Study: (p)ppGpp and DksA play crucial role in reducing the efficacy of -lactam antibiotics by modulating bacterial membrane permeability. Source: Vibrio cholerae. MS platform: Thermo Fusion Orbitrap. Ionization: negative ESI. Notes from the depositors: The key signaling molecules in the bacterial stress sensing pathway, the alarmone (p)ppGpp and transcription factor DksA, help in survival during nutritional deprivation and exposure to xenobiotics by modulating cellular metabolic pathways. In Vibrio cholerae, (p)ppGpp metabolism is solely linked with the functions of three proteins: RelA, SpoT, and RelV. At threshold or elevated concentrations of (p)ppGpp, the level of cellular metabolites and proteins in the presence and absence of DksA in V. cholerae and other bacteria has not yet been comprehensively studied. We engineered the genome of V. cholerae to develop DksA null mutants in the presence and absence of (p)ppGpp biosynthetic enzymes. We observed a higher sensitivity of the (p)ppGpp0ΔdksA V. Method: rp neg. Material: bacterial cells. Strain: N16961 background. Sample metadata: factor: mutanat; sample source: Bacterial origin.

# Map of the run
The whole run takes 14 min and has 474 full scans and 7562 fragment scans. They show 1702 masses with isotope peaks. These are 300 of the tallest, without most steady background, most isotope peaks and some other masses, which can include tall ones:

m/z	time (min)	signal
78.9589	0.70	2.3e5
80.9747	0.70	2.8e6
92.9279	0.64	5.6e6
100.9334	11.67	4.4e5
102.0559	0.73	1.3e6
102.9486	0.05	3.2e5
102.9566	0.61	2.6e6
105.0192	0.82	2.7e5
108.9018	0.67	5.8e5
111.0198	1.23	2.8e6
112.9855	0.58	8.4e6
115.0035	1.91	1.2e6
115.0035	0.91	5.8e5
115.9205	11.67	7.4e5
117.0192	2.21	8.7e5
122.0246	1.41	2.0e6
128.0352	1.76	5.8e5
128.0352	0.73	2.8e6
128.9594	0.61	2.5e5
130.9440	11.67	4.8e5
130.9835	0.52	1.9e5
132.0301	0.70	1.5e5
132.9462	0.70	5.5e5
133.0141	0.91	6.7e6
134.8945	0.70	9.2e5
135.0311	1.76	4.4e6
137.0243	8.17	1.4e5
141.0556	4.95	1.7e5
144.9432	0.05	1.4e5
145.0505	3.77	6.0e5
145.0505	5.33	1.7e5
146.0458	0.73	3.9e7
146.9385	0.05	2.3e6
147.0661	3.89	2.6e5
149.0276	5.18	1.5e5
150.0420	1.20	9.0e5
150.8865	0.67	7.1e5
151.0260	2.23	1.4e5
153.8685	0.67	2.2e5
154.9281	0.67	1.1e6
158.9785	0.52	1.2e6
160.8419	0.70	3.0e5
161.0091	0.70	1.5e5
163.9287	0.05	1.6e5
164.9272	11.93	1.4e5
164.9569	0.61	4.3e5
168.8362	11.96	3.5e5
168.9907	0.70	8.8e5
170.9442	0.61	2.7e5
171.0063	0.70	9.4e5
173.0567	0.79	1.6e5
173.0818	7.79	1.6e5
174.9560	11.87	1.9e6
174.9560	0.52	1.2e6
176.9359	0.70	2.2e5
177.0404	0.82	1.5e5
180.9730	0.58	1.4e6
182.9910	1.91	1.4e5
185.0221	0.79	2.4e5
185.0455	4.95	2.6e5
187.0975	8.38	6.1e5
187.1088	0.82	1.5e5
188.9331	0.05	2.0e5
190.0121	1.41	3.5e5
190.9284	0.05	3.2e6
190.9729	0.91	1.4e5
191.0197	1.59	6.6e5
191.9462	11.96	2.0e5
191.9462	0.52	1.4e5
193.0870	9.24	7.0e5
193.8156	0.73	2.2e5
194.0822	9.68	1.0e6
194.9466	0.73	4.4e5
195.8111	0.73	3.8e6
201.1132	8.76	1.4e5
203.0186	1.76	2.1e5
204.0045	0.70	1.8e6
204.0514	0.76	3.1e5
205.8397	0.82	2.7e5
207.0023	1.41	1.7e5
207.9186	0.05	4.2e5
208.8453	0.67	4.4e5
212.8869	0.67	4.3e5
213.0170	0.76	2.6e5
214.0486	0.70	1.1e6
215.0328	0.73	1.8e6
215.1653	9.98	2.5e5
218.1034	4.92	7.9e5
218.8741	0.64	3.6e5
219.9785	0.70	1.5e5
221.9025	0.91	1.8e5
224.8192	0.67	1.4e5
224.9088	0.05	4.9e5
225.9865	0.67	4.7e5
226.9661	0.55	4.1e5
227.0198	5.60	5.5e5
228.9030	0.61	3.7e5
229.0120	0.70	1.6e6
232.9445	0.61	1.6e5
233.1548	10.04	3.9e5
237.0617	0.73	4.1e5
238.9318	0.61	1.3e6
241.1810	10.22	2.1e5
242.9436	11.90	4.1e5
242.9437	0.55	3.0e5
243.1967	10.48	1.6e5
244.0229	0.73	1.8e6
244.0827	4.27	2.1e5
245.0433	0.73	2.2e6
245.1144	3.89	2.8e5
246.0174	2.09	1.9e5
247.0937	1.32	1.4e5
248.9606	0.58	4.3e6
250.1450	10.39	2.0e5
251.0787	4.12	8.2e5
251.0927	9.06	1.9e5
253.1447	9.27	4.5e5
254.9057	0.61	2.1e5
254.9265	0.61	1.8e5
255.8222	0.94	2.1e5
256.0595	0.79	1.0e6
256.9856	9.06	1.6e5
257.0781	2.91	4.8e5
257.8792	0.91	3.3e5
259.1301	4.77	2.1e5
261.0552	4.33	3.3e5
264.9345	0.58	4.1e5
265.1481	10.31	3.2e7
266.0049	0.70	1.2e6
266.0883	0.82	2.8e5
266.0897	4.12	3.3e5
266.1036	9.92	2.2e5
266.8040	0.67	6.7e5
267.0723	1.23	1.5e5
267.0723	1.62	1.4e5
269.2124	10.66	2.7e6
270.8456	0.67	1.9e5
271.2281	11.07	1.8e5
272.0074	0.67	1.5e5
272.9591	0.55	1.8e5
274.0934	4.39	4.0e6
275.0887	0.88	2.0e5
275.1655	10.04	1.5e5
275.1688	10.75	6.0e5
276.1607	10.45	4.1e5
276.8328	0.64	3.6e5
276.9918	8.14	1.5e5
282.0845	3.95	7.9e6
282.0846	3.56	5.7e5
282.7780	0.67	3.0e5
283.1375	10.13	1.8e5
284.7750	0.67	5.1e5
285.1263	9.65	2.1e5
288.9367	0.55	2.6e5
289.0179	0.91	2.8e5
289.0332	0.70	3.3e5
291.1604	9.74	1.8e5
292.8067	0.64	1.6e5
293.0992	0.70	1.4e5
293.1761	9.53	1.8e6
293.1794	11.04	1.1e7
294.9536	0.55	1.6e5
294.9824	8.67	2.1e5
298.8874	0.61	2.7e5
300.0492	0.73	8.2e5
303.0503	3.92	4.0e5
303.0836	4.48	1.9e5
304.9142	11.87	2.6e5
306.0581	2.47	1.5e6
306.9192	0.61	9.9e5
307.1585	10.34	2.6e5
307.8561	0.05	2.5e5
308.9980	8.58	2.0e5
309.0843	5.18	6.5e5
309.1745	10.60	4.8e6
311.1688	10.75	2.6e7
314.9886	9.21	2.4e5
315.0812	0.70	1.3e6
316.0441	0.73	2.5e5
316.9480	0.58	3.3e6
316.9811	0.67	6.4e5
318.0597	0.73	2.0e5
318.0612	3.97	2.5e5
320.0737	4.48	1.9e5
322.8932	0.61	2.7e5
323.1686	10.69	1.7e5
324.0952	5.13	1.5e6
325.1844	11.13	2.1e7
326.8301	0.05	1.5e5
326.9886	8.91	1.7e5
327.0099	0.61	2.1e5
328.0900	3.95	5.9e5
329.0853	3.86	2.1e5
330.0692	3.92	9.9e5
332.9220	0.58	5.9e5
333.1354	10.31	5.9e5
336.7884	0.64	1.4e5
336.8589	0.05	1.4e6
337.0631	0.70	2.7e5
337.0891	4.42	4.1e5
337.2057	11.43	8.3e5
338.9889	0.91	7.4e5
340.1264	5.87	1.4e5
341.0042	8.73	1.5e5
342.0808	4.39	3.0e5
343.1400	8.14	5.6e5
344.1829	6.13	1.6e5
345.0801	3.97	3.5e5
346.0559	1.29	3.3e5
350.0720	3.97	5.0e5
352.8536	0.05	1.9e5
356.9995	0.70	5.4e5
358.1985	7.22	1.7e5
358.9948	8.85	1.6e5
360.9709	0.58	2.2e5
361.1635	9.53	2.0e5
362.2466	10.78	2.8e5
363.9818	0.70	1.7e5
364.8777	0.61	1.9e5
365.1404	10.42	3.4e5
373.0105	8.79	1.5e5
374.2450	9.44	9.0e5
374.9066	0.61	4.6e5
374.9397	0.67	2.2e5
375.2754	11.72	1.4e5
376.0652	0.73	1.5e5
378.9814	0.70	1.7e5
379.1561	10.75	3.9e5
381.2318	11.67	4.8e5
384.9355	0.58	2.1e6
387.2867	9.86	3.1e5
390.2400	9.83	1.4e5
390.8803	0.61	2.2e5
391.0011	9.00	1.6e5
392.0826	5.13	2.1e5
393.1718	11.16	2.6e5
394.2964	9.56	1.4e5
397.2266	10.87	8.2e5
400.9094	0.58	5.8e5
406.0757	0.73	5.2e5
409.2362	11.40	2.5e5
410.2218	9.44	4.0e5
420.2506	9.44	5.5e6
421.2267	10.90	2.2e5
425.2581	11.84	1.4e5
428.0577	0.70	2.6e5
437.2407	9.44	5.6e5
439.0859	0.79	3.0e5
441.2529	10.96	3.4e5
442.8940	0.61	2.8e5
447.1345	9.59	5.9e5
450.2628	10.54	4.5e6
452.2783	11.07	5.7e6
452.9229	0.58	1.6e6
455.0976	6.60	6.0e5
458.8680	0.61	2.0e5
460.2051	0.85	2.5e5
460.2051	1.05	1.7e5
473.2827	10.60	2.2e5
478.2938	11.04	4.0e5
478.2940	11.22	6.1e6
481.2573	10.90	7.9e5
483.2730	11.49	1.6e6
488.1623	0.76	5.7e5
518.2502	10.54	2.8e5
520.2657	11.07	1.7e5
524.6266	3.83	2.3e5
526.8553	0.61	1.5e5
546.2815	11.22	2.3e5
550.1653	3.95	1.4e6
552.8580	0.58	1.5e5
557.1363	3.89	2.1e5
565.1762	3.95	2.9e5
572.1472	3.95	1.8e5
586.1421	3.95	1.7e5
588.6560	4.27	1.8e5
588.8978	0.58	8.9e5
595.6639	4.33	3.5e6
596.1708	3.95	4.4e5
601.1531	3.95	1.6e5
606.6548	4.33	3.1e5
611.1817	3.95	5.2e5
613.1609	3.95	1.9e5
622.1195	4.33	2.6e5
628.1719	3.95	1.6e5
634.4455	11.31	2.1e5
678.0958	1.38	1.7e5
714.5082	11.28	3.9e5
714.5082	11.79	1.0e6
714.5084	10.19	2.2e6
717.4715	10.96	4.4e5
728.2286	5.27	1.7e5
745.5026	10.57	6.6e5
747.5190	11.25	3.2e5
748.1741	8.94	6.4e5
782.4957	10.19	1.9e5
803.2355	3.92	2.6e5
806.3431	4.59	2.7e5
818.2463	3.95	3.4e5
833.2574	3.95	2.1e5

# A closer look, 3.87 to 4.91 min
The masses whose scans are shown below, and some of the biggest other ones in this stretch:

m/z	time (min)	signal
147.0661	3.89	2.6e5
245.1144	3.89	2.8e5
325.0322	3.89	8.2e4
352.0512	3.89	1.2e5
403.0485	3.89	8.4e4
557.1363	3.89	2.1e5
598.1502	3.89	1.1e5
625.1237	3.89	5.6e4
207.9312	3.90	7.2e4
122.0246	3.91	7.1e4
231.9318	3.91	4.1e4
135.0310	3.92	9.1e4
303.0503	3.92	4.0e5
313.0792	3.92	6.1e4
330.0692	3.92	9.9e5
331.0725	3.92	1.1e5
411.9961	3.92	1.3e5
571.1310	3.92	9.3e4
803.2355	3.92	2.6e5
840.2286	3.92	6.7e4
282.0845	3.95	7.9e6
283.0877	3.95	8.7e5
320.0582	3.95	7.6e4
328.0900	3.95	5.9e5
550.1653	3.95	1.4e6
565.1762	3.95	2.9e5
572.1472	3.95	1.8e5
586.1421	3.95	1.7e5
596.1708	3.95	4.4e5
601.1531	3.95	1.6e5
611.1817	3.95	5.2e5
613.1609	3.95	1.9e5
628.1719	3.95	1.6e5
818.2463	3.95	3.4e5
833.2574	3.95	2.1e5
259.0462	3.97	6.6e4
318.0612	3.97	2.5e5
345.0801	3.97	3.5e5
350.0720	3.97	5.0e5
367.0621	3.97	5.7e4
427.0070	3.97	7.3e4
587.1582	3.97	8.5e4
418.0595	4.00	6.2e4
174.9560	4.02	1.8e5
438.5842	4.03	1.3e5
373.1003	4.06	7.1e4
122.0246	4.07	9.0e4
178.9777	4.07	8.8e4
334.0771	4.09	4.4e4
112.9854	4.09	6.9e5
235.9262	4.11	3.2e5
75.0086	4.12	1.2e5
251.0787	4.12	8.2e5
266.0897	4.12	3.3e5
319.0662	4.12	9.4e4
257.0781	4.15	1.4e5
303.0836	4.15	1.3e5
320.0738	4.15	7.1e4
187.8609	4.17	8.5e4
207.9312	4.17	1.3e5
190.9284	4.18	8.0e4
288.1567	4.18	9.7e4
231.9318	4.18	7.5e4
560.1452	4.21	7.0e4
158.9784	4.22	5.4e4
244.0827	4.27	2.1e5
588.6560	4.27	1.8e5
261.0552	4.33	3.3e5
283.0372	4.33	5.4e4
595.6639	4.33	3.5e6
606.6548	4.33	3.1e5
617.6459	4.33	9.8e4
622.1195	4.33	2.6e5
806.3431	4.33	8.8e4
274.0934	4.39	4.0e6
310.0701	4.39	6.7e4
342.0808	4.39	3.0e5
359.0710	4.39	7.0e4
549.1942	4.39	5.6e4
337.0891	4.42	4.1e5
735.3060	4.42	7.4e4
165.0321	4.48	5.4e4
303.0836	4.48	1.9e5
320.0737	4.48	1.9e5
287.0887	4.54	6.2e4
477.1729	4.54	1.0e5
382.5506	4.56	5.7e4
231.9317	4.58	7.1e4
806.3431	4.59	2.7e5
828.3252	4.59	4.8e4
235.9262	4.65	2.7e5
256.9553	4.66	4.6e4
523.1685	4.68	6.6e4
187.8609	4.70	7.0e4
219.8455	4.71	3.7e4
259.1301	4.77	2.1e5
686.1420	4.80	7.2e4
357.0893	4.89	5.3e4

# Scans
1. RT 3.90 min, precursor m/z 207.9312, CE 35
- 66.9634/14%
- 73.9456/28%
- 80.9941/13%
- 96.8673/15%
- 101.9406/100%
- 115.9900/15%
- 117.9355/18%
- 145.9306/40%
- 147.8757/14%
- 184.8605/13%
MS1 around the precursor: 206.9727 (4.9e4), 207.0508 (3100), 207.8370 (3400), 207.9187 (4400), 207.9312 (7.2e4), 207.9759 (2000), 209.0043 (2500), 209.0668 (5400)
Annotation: Reads as inorganic or metal-containing ion.

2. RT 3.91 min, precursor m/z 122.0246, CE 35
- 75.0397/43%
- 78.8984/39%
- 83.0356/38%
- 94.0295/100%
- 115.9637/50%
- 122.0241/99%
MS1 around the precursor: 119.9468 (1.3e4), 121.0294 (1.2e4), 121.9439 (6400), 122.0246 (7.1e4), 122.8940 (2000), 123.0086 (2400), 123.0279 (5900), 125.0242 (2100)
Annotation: Best ion formula, uncertain: C6H4NO2-. This scan alone may not settle the call.

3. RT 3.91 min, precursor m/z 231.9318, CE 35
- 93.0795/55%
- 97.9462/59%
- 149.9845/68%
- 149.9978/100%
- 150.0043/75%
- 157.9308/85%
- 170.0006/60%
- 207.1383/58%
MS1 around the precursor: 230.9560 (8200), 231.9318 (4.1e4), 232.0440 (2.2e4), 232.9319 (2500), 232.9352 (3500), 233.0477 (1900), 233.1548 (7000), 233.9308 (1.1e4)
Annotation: Reads as inorganic or metal-containing ion. This scan alone may not settle the call.

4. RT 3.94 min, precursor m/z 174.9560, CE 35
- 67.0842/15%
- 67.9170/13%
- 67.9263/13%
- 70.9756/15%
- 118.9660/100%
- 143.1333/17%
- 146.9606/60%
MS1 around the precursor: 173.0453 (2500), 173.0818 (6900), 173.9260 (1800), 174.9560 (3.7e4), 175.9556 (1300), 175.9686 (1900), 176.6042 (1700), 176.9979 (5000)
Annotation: Reads as inorganic or metal-containing ion.

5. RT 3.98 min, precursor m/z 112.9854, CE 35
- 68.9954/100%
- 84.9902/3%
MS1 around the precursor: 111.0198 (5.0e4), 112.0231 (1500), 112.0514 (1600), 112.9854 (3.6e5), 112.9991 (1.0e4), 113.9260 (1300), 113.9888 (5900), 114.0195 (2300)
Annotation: [M-H]- of C2HF3O2, probably Trifluoroacetic acid, O=C(O)C(F)(F)F. Likely class: Carboxylic acids and derivatives.
Structure candidates for C2HF3O2 [M-H]-, most likely first: Trifluoroacetic acid, O=C(O)C(F)(F)F 81%; none of these 19%
Annotated peaks: 68.9954 = CF3-

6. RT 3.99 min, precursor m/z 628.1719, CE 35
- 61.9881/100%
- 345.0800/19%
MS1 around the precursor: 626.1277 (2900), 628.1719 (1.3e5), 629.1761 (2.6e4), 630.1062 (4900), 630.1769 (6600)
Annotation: No confident formula. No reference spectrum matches.

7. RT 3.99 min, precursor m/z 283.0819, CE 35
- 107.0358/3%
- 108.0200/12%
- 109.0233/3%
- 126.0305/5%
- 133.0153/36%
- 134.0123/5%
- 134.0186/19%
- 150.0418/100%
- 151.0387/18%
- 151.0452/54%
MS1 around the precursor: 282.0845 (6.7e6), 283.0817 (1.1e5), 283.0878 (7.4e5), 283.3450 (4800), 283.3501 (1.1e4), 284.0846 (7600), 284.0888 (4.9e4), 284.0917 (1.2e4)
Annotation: No confident formula. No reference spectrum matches. The spectrum may be mixed.

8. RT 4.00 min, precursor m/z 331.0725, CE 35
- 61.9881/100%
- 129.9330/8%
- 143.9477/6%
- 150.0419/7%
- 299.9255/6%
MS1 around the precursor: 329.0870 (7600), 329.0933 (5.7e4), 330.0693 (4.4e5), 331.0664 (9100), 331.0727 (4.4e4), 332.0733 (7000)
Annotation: Tentative formulas, best first: C19H11N2O4- 0.32. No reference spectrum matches.

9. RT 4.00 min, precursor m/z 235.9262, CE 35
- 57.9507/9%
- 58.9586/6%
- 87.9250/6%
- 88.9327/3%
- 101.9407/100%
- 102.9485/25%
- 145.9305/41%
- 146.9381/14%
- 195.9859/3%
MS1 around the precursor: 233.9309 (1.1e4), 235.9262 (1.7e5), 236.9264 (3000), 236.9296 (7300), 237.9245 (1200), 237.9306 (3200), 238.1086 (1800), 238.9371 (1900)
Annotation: Reads as inorganic or metal-containing ion.

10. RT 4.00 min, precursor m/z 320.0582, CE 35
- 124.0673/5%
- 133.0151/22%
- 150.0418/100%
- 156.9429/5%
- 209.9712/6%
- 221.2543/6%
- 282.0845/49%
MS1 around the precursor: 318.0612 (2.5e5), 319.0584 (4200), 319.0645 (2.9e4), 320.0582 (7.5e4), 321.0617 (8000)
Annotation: [M+Cl]- of C10H13N5O5, probably Guanosine, Nc1nc2c(ncn2C2OC(CO)C(O)C2O)c(=O)[nH]1. What was isolated is the M+2 isotope of that ion.

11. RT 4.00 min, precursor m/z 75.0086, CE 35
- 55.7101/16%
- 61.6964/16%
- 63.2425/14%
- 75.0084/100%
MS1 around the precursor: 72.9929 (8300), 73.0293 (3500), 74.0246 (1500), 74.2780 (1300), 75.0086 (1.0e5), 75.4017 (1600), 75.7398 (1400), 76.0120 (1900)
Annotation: The ion is C2H3O3-. This scan alone may not settle the call.

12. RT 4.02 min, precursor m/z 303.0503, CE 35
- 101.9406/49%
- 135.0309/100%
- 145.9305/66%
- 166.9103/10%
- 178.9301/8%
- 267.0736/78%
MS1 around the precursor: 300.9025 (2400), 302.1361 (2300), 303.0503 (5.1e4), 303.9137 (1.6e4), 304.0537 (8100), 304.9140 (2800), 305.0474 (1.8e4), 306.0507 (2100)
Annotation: [M+Cl]- of C10H12N4O5, probably Inosine, O=c1nc[nH]c2c1ncn2C1OC(CO)C(O)C1O. Likely class: Purine nucleosides.
Structure candidates for C10H12N4O5 [M+Cl]-, most likely first: Inosine, O=c1nc[nH]c2c1ncn2C1OC(CO)C(O)C1O 80%; O=c1[nH]cnc2ncn(C3OC(CO)C(O)C3O)c12 4%; none of these 16%
Annotated peaks: 267.0736 = C10H11N4O5-; 135.0309 = C5H3N4O- (piece *n1cnc2c(=O)nc[nH]c21)

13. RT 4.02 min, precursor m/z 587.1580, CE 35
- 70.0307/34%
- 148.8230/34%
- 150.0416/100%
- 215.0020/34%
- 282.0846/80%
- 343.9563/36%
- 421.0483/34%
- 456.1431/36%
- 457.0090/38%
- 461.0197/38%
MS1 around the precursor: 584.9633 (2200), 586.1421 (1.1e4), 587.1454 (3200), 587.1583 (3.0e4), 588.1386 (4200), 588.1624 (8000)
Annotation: The ion is C20H24N10NaO10-. This ion alone may not settle the call.
Annotated peaks: 70.0307 = C3H4NO-

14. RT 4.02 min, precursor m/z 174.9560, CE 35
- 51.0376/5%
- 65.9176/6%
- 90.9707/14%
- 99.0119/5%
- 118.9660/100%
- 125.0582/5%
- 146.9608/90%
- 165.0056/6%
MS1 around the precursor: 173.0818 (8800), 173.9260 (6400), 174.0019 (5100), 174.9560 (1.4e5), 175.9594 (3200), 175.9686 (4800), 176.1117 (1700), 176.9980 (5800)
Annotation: Reads as calcium adduct ion (CaC3H3O6-).

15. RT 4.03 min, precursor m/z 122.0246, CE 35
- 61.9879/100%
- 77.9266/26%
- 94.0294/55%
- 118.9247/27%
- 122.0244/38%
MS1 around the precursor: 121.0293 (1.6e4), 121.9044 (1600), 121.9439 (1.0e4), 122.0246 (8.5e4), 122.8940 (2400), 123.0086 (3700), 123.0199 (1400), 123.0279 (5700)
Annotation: Reads as inorganic or metal-containing ion.

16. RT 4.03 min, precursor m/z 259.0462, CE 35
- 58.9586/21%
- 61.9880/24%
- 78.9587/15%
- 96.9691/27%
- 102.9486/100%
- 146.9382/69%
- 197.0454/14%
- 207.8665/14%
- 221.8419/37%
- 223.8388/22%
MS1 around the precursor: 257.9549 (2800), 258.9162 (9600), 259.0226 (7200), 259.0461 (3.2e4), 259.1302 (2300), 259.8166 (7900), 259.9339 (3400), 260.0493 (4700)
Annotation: Reads as inorganic or metal-containing ion.

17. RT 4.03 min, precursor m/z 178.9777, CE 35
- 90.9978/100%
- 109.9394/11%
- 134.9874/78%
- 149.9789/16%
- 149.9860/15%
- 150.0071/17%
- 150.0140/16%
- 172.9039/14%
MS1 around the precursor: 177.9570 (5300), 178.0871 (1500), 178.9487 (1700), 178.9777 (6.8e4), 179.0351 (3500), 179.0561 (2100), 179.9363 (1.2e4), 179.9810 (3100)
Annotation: Reads as inorganic or metal-containing ion. This scan alone may not settle the call.

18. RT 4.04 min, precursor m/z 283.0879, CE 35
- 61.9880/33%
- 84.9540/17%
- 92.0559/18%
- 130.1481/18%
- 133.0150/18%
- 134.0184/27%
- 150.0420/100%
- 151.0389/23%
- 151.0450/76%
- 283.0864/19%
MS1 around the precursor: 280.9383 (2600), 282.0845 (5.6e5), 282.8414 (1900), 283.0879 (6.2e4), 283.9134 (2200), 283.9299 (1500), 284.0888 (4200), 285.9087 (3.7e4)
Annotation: The ion is C10H12N5O5-. What was isolated is the M+1 isotope of that ion.

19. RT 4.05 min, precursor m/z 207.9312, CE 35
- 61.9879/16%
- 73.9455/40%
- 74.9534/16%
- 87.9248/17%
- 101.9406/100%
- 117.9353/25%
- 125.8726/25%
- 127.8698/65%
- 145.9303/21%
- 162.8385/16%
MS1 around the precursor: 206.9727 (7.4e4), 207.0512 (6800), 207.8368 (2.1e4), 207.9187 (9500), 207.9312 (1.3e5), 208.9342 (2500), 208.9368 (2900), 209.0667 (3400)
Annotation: Reads as inorganic or metal-containing ion.

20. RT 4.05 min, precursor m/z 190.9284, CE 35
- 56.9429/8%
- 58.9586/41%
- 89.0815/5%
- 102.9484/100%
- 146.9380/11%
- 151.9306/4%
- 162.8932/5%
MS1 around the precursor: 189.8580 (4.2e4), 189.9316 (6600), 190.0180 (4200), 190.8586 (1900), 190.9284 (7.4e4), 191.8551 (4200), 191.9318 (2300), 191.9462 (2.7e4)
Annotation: Reads as inorganic or metal-containing ion.

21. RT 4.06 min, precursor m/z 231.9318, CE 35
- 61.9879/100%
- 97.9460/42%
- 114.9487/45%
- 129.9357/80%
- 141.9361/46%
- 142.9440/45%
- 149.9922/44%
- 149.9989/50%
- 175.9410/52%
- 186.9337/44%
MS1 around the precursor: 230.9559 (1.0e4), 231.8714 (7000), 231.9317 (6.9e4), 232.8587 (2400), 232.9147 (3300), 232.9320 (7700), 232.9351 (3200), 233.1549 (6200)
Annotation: Reads as inorganic or metal-containing ion.

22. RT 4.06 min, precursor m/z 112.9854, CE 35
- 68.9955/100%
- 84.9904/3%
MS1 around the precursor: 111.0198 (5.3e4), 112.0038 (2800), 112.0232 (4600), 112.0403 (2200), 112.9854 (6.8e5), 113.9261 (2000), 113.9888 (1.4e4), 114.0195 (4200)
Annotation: Tentatively Trifluoroacetic acid, O=C(O)C(F)(F)F (C2HF3O2, [M-H]-).
Structure candidates for C2HF3O2 [M-H]-, most likely first: Trifluoroacetic acid, O=C(O)C(F)(F)F 51%; none of these 49%
Annotated peaks: 68.9955 = CF3-

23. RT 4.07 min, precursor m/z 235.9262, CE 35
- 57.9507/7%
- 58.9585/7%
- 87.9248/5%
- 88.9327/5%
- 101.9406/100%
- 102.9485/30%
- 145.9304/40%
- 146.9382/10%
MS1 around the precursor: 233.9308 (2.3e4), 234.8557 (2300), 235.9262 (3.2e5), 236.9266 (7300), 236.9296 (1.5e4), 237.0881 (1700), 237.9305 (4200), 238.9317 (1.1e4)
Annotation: Reads as inorganic or metal-containing ion.

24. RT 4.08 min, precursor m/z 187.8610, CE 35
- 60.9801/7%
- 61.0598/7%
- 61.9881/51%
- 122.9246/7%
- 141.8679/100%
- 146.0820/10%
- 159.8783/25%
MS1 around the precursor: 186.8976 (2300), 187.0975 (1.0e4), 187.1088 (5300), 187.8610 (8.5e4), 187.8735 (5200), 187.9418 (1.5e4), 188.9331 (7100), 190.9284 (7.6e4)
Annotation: Reads as inorganic or metal-containing ion. This scan alone may not settle the call.

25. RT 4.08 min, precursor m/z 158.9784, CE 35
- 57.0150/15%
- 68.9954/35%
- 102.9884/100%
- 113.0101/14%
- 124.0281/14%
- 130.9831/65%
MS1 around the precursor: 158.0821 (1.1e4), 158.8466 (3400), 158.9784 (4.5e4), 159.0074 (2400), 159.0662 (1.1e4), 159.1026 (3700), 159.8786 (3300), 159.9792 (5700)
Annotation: Reads as magnesium adduct ion (MgC3H3O6-). This scan alone may not settle the call.

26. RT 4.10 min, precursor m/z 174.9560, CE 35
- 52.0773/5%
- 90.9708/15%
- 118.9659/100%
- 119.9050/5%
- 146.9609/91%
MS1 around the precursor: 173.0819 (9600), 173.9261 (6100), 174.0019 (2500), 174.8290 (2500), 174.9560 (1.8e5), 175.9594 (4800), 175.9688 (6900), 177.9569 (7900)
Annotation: Reads as calcium adduct ion (CaC3H3O6-).

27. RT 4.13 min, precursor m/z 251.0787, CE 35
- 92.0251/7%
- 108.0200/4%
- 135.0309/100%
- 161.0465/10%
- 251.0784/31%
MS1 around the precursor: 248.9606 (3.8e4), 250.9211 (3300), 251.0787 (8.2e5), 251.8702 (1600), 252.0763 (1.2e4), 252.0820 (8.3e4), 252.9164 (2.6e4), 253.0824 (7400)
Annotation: Neutral formula C10H12N4O4 ([M-H]-); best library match Deoxyinosine, SMILES O=c1[nH]cnc2c1ncn2C1CC(O)C(CO)O1. (Purine nucleosides).
Annotated peaks: 251.0784 = C10H11N4O4- (precursor); 161.0465 = C7H5N4O-; 135.0309 = C5H3N4O- (piece *n1cnc2c(=O)[nH]cnc21); 108.0200 = C4H2N3O-; 92.0251 = C4H2N3-

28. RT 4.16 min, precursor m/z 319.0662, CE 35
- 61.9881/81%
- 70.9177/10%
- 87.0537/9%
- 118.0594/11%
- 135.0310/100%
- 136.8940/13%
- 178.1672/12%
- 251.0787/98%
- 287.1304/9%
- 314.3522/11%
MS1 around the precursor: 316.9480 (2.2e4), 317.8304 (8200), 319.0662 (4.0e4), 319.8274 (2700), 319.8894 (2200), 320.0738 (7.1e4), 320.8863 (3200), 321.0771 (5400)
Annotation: Appears at about the same time as scan 27, and together they fit one molecule, C10H12N4O4, as [M-H]- there and [M-H+HCOONa]- here. The ion is then C11H12N4NaO6-.
Annotated peaks: 251.0787 = C10H11N4O4-; 135.0310 = C5H3N4O-

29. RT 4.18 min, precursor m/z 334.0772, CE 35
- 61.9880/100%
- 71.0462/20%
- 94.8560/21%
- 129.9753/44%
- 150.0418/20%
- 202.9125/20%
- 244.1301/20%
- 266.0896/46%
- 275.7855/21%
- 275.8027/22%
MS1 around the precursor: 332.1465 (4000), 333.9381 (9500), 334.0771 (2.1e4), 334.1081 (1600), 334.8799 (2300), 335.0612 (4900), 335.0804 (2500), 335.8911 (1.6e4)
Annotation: The ion is C11H13N5NaO6-. This ion alone may not settle the call.
Annotated peaks: 266.0896 = C10H12N5O4-; 150.0418 = C5H4N5O-; 129.9753 = CHNNaO5-

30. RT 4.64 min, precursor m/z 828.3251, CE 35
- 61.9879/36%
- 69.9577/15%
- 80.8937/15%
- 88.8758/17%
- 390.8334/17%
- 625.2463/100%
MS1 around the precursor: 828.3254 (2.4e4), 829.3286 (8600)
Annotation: The ion is C32H51N7NaO17-. This ion alone may not settle the call.

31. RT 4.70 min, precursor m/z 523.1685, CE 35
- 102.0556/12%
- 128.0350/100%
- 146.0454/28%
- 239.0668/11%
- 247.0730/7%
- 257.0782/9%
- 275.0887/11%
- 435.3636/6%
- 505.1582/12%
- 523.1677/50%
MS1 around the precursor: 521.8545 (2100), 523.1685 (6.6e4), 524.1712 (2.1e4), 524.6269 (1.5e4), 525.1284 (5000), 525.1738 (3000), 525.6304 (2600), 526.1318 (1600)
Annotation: C22H27N4O11-; most likely C22H28N4O11 as [M-H]-. No structure assigned.
Structure candidates for C22H28N4O11 [M-H]-, most likely first: Nc1ccc(C(=O)NC(CCC(=O)NC(CCC(=O)NC(CCC(=O)O)C(=O)O)C(=O)O)C(=O)O)cc1 49%; Nc1ccc(C(=O)NC(CCC(=O)O)C(=O)NC(CCC(=O)O)C(=O)NC(CCC(=O)O)C(=O)O)cc1 3%; none of these 48%
Annotated peaks: 523.1677 = C22H27N4O11- (precursor); 505.1582 = C22H25N4O10-; 275.0887 = C10H15N2O7-; 257.0782 = C10H13N2O6-; 247.0730 = C12H11N2O4-; 239.0668 = C10H11N2O5-; 146.0454 = C5H8NO4-; 128.0350 = C5H6NO3-; 102.0556 = C4H8NO2-

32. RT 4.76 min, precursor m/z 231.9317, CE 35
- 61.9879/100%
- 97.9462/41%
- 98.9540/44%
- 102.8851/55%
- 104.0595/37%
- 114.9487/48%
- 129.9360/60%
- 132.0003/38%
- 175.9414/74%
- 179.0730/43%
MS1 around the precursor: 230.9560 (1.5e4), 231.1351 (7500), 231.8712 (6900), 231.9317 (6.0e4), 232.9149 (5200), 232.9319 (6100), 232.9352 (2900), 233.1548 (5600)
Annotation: Reads as inorganic or metal-containing ion.

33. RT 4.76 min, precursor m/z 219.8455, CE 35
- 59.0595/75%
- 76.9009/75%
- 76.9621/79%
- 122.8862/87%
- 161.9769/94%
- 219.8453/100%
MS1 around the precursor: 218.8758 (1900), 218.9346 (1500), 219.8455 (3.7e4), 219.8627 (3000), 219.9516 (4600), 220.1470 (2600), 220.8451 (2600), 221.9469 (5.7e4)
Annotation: Reads as inorganic or metal-containing ion.

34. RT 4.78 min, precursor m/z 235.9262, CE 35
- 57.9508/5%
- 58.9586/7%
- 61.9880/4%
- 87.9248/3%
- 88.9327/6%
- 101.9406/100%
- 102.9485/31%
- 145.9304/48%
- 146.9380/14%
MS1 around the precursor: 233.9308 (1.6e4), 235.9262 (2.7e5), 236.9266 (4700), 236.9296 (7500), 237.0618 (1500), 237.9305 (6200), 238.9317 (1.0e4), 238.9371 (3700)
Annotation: Reads as inorganic or metal-containing ion.

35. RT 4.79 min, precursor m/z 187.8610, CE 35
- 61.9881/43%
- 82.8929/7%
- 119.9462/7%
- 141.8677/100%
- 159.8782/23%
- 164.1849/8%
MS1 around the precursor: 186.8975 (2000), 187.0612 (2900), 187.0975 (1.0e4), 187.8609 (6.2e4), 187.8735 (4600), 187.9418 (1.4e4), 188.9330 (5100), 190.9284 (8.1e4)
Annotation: Reads as inorganic or metal-containing ion.

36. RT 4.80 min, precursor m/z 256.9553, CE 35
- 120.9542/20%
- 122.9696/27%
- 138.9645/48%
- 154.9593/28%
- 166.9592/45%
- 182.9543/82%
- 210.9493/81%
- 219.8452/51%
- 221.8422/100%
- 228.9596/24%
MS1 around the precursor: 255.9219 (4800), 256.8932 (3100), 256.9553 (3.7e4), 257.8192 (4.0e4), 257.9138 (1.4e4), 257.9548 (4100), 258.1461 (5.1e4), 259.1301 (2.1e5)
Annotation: Reads as inorganic or metal-containing ion.

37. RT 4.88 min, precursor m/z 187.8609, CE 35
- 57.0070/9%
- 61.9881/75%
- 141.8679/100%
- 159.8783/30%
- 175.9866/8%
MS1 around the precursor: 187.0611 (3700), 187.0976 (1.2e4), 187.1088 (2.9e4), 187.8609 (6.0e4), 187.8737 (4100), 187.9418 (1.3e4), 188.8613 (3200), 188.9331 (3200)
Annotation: Reads as inorganic or metal-containing ion.

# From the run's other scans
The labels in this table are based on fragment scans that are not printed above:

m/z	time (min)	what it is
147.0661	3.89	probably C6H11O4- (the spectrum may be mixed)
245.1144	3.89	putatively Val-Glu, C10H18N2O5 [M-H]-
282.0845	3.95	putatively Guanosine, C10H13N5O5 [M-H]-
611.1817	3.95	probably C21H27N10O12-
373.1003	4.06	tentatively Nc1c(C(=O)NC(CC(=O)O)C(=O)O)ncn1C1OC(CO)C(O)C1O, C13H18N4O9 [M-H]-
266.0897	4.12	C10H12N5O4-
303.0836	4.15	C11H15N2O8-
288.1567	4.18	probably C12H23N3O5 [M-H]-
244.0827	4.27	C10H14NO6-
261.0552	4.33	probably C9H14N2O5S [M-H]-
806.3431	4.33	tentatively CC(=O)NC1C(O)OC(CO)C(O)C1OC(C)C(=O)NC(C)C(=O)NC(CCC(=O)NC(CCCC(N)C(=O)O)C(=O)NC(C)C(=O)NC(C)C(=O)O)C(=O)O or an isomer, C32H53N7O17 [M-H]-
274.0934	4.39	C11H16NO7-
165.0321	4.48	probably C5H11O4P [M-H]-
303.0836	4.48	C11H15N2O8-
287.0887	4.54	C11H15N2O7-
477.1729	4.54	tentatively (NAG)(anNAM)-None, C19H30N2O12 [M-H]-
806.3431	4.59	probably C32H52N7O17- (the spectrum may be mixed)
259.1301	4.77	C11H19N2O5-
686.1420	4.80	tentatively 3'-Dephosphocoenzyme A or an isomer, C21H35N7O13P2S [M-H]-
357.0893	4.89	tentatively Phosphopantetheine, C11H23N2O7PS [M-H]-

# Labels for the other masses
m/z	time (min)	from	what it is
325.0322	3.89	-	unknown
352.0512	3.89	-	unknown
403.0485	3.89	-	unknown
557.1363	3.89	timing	probably [2M+Na-2H]- of the molecule that gives 303.0503 (likely Inosine)
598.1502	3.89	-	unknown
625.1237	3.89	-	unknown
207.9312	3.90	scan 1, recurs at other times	probably an inorganic or metal-containing ion (perhaps background, or a peak's tail)
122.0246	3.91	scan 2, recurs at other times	tentatively C6H4NO2- (perhaps background, or a peak's tail)
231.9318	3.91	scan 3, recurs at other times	probably an inorganic or metal-containing ion (perhaps background, or a peak's tail)
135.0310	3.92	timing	probably an in-source fragment of the molecule that gives 303.0503 (likely Inosine)
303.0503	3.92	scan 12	likely Inosine, C10H12N4O5 [M+Cl]-
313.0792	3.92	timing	probably [M+HCOO]- of the molecule that gives 303.0503 (likely Inosine)
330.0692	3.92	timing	probably [M+NO3]- of the molecule that gives 303.0503 (likely Inosine)
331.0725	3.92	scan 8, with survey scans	probably an isotope peak of 330.0692
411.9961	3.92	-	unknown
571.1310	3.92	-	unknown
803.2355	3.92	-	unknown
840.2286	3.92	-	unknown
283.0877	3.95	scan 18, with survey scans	probably an isotope peak of 282.0845
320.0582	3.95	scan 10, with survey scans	probably an isotope peak of 318.0612
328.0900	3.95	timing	probably [M+HCOO]- of the molecule that gives 282.0845 (putatively Guanosine)
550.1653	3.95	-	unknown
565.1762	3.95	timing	probably [2M-H]- of the molecule that gives 282.0845 (putatively Guanosine)
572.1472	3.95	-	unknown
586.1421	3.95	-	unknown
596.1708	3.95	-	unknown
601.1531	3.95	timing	probably [M+Cl]- of the molecule that gives 611.1817 (C20H26N10O10)
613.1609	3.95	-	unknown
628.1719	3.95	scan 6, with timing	probably [M+NO3]- of the molecule that gives 611.1817 (C20H26N10O10)
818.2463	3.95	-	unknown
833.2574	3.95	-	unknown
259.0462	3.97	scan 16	probably an inorganic or metal-containing ion
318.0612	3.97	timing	probably [M+Cl]- of the molecule that gives 282.0845 (putatively Guanosine)
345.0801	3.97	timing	probably [M+NO3]- of the molecule that gives 282.0845 (putatively Guanosine)
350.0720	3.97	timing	probably [M-H+HCOONa]- of the molecule that gives 282.0845 (putatively Guanosine)
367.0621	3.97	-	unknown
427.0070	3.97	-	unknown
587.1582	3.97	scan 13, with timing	probably [2M+Na-2H]- of the molecule that gives 282.0845 (putatively Guanosine)
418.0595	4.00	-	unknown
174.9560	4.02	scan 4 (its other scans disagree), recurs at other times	probably an inorganic or metal-containing ion (perhaps background, or a peak's tail)
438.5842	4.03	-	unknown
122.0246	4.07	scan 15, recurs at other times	probably an inorganic or metal-containing ion (perhaps background, or a peak's tail)
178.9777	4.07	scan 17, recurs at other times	probably an inorganic or metal-containing ion (perhaps background, or a peak's tail)
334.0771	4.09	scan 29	probably C11H13N5NaO6-
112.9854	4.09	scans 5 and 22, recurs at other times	likely Trifluoroacetic acid, C2HF3O2 [M-H]-, usually a lab contaminant (perhaps background, or a peak's tail)
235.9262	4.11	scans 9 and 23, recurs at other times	probably an inorganic or metal-containing ion (perhaps background, or a peak's tail)
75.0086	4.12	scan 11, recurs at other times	probably C2H3O3- (perhaps background, or a peak's tail)
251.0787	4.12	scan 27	putatively Deoxyinosine, C10H12N4O4 [M-H]-
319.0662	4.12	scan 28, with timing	probably [M-H+HCOONa]- of the molecule that gives 251.0787 (putatively Deoxyinosine)
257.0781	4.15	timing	probably [M-H]- of the molecule that gives 303.0836 (C10H14N2O6)
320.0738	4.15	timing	probably [M+NO3]- of the molecule that gives 303.0836 (C10H14N2O6)
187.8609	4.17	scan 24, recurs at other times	probably an inorganic or metal-containing ion (perhaps background, or a peak's tail)
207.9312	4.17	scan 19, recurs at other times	probably an inorganic or metal-containing ion (perhaps background, or a peak's tail)
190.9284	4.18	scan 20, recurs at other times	probably an inorganic or metal-containing ion (perhaps background, or a peak's tail)
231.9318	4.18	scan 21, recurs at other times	probably an inorganic or metal-containing ion (perhaps background, or a peak's tail)
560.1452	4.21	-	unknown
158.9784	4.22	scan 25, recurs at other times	probably a magnesium adduct ion (perhaps background, or a peak's tail)
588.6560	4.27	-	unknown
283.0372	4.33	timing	probably [M+Na-2H]- of the molecule that gives 261.0552 (C9H14N2O5S)
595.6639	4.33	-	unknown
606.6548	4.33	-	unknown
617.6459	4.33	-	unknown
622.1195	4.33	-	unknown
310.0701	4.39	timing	probably [M+Cl]- of the molecule that gives 274.0934 (C11H17NO7)
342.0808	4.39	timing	probably [M-H+HCOONa]- of the molecule that gives 274.0934 (C11H17NO7)
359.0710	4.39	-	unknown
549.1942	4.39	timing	probably [2M-H]- of the molecule that gives 274.0934 (C11H17NO7)
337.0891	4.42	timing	probably [M+NO3]- of the molecule that gives 274.0934 (C11H17NO7)
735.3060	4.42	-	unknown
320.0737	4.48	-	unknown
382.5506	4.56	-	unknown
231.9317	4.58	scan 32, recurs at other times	probably an inorganic or metal-containing ion (perhaps background, or a peak's tail)
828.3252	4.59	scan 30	probably C32H51N7NaO17-
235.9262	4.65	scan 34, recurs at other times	probably an inorganic or metal-containing ion (perhaps background, or a peak's tail)
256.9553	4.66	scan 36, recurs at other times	probably an inorganic or metal-containing ion (perhaps background, or a peak's tail)
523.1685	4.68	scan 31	probably C22H28N4O11 [M-H]-
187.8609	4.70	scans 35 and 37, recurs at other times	probably an inorganic or metal-containing ion (perhaps background, or a peak's tail)
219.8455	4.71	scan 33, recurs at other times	probably an inorganic or metal-containing ion (perhaps background, or a peak's tail)

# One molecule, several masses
- At 3.92 min, 5 masses probably come from one molecule, likely Inosine (C10H12N4O5): 303.0503 [M+Cl]-, 313.0792 [M+HCOO]-, 330.0692 [M+NO3]-, 557.1363 [2M+Na-2H]- and 135.0310 fragment.
- At 3.95 min, 7 masses probably come from one molecule, putatively Guanosine (C10H13N5O5): 282.0845 [M-H]-, 328.0900 [M+HCOO]-, 318.0612 [M+Cl]-, 345.0801 [M+NO3]-, 350.0720 [M-H+HCOONa]-, 565.1762 [2M-H]- and 587.1582 [2M+Na-2H]-.
- At 3.95 min, 3 masses probably come from one molecule, C20H26N10O10: 611.1817 [M+HCOO]-, 601.1531 [M+Cl]- and 628.1719 [M+NO3]-.
- At 4.12 min, 2 masses probably come from one molecule, putatively Deoxyinosine (C10H12N4O4): 251.0787 [M-H]- and 319.0662 [M-H+HCOONa]-.
- At 4.15 min, 3 masses probably come from one molecule, C10H14N2O6: 303.0836 [M+HCOO]-, 257.0781 [M-H]- and 320.0738 [M+NO3]-.
- At 4.33 min, 2 masses probably come from one molecule, C9H14N2O5S: 261.0552 [M-H]- and 283.0372 [M+Na-2H]-.
- At 4.39 min, 5 masses probably come from one molecule, C11H17NO7: 274.0934 [M-H]-, 310.0701 [M+Cl]-, 337.0891 [M+NO3]-, 342.0808 [M-H+HCOONa]- and 549.1942 [2M-H]-.